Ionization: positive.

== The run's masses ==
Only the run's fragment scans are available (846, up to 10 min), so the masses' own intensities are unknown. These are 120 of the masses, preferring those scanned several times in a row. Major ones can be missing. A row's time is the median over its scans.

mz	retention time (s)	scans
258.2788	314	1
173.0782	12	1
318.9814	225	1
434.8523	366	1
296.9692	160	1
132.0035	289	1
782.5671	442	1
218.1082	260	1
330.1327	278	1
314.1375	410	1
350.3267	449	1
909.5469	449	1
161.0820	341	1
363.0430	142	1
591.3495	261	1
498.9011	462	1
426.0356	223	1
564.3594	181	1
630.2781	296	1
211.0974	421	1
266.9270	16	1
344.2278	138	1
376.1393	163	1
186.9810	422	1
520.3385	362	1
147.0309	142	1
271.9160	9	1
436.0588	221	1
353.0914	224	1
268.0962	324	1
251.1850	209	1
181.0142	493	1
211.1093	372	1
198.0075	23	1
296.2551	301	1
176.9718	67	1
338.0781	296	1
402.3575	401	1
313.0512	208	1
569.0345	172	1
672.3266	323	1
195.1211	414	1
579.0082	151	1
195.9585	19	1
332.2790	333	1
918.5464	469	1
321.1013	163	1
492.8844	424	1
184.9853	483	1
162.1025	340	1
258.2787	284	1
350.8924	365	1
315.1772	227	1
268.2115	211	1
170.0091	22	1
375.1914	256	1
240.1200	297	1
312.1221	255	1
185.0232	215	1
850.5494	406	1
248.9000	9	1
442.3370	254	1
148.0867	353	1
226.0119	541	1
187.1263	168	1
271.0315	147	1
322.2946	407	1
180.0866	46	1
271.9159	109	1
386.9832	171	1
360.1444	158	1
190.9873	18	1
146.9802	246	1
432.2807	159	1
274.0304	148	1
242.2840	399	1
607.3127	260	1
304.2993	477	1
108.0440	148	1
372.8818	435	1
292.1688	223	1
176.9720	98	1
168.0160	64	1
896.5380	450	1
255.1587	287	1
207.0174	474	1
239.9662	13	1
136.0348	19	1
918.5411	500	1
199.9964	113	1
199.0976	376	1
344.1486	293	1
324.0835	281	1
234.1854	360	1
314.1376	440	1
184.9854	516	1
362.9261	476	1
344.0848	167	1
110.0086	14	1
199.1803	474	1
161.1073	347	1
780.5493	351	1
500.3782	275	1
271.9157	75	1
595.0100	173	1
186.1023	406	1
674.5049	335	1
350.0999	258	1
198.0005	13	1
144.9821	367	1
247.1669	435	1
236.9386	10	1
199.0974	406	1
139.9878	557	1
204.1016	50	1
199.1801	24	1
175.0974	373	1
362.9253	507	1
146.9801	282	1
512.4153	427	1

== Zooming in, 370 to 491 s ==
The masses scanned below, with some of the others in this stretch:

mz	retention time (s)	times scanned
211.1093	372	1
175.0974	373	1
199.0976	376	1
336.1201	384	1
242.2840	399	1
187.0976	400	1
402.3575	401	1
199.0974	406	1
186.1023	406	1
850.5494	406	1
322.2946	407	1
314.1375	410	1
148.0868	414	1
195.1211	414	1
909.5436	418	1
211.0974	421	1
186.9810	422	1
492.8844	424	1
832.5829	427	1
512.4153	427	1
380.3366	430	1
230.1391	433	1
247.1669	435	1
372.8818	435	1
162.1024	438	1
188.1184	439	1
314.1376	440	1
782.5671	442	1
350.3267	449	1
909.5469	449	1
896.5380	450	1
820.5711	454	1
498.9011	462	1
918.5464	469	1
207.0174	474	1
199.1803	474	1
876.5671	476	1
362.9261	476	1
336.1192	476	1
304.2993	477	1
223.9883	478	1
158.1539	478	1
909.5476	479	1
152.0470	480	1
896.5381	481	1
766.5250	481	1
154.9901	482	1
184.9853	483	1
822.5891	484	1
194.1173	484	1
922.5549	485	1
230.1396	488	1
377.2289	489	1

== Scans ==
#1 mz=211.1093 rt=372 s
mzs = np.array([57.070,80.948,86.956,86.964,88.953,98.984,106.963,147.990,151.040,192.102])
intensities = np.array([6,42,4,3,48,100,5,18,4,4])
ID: C8H20O4P+; most likely C8H19O4P as [M+H]+. No structure assigned.

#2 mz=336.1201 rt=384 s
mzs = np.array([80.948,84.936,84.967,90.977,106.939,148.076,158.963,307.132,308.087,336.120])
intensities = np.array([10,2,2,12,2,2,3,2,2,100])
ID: The ion is C18H19NNaO4+. Another ion of the same compound would help confirm this.

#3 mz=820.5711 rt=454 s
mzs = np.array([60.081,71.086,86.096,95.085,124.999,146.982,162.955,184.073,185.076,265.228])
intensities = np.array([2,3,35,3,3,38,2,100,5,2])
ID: Best ion formula, uncertain: C43H83NO11P+. (p = 0.63).
Annotated peaks:
- 86.096: C5H12N+
- 184.073: C5H15NO4P+

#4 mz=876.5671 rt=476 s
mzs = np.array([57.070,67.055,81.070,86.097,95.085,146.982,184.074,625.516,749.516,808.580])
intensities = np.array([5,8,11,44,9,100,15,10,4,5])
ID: No confident match or formula.

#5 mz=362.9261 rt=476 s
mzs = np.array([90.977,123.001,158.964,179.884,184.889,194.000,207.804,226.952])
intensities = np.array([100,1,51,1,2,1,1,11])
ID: Likely salt cluster ion. (p = 0.94)

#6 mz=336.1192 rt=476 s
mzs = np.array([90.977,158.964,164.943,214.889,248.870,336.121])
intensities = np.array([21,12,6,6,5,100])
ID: Best ion formula, uncertain: C18H19NNaO4+. Another ion of the same compound would help confirm this.

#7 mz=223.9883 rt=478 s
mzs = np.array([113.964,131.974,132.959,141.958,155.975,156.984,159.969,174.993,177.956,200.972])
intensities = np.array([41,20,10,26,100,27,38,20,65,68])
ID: Likely inorganic or metal-containing ion. (p = 0.80)

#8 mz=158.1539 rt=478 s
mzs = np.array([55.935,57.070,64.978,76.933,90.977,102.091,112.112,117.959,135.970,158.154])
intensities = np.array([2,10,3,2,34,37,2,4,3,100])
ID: C9H20NO+; most likely C9H19NO as [M+H]+. No structure assigned. (p = 0.89).
Annotated peaks:
- 57.070: C4H9+
- 102.091: C5H12NO+ (C4H8 lost)
- 112.112: C7H14N+ (C2H6O lost)
- 158.154: C9H20NO+ precursor

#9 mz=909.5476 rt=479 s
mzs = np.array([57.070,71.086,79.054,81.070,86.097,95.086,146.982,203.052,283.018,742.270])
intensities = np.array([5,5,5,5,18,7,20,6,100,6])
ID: Unassigned.

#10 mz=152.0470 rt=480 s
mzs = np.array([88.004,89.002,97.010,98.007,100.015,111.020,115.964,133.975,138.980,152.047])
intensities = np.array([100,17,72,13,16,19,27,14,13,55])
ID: Best ion formula, uncertain: C6H11KNO+. Another ion of the same compound would help confirm this. Some main peaks are unassigned, so the spectrum may be mixed.

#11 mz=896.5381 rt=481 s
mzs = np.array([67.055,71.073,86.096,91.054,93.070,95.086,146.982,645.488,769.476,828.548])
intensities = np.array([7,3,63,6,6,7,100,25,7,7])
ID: Unknown.

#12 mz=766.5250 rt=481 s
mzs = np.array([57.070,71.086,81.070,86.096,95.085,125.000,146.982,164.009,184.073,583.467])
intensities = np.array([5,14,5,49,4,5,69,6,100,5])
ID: No annotation.

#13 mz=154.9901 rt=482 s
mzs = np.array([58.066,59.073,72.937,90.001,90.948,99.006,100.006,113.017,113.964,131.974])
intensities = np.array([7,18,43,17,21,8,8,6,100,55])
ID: Likely inorganic or metal-containing ion. (p = 0.80)

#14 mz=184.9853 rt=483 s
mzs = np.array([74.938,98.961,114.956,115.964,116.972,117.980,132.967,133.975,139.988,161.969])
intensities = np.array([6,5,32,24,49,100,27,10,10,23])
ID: Likely inorganic or metal-containing ion. (p = 0.80)

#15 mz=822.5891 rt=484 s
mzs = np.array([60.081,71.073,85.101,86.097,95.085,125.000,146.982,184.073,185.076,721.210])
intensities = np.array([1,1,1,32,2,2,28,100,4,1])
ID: Best ion formula, uncertain: C47H83NO8P+.

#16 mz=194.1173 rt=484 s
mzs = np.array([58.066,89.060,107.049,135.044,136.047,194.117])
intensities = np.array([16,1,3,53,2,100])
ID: Tentatively (4-carboxyphenyl)methyl-trimethylazanium, C[N+](C)(C)Cc1ccc(C(=O)O)cc1 (C11H16NO2, [M]+). (p = 0.58).
Candidates for C11H16NO2 [M]+, with the chance of each:
- (4-carboxyphenyl)methyl-trimethylazanium, C[N+](C)(C)Cc1ccc(C(=O)O)cc1: 0.58
- (3-carboxyphenyl)methyl-trimethylazanium, C[N+](C)(C)Cc1cccc(C(=O)O)c1: 0.06
- something else: 0.36
Annotated peaks:
- 58.066: C3H8N+
- 107.049: C7H7O+ (C4H9NO lost)
- 135.044: C8H7O2+ (C3H9N lost)
- 194.117: C11H16NO2+ precursor

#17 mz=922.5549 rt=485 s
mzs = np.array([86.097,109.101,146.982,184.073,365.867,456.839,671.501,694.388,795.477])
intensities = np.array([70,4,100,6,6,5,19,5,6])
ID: Best ion formula, uncertain: C51H82NNaO10P+. Another ion of the same compound would help confirm this. (p = 0.72).
Annotated peaks:
- 86.097: C5H12N+
- 146.982: C2H5NaO4P+
- 694.388: C40H57NO7P+

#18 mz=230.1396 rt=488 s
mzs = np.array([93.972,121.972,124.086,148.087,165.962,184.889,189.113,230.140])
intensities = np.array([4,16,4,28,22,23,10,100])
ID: Best ion formula, uncertain: C12H16N5+. This spectrum alone may not be enough to confirm it.

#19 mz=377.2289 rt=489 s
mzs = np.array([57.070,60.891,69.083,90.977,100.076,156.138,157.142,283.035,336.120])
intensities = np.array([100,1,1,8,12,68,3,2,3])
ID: Formula candidates: C17H33N2O7+, score 0.15.

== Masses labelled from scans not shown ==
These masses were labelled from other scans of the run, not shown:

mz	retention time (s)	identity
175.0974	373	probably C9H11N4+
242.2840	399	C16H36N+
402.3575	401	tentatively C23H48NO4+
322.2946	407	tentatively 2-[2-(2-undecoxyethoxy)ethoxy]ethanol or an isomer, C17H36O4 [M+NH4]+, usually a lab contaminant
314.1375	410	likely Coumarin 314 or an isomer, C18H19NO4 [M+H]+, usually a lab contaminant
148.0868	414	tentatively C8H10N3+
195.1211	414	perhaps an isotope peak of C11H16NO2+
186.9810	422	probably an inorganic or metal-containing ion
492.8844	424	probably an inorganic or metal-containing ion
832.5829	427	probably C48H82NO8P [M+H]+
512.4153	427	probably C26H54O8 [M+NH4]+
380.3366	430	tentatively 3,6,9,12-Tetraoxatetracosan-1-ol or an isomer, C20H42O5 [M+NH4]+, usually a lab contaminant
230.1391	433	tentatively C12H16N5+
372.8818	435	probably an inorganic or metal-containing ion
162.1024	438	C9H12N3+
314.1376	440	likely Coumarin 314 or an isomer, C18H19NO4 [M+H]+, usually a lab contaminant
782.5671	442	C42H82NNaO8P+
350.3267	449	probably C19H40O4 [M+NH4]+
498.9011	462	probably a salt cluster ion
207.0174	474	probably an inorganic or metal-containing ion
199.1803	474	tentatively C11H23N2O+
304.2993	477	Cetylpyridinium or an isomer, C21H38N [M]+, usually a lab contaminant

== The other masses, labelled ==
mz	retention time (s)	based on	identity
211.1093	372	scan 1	probably C8H19O4P [M+H]+
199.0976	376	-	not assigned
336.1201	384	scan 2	probably C18H19NNaO4+
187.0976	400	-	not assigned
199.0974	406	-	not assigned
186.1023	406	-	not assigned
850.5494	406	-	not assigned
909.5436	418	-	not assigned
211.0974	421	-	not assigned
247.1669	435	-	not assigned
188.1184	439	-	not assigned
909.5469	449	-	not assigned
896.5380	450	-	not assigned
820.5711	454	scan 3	tentatively C43H83NO11P+
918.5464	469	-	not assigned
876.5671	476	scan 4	not assigned
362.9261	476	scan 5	probably a salt cluster ion
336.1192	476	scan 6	tentatively C18H19NNaO4+
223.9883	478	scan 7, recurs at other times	probably an inorganic or metal-containing ion (perhaps background, or a peak's tail)
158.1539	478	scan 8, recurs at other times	probably C9H19NO [M+H]+ (perhaps background, or a peak's tail)
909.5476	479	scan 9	not assigned
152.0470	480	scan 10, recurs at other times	tentatively C6H11KNO+ (the spectrum may be mixed) (perhaps background, or a peak's tail)
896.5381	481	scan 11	not assigned
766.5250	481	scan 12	not assigned
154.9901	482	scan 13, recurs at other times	probably an inorganic or metal-containing ion (perhaps background, or a peak's tail)
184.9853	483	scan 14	probably an inorganic or metal-containing ion
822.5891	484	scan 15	perhaps an isotope peak of C47H83NO8P+
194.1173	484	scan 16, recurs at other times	tentatively (4-carboxyphenyl)methyl-trimethylazanium, C11H16NO2 [M]+, usually a lab contaminant (perhaps background, or a peak's tail)
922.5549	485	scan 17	tentatively C51H82NNaO10P+
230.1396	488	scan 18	tentatively C12H16N5+
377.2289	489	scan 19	not assigned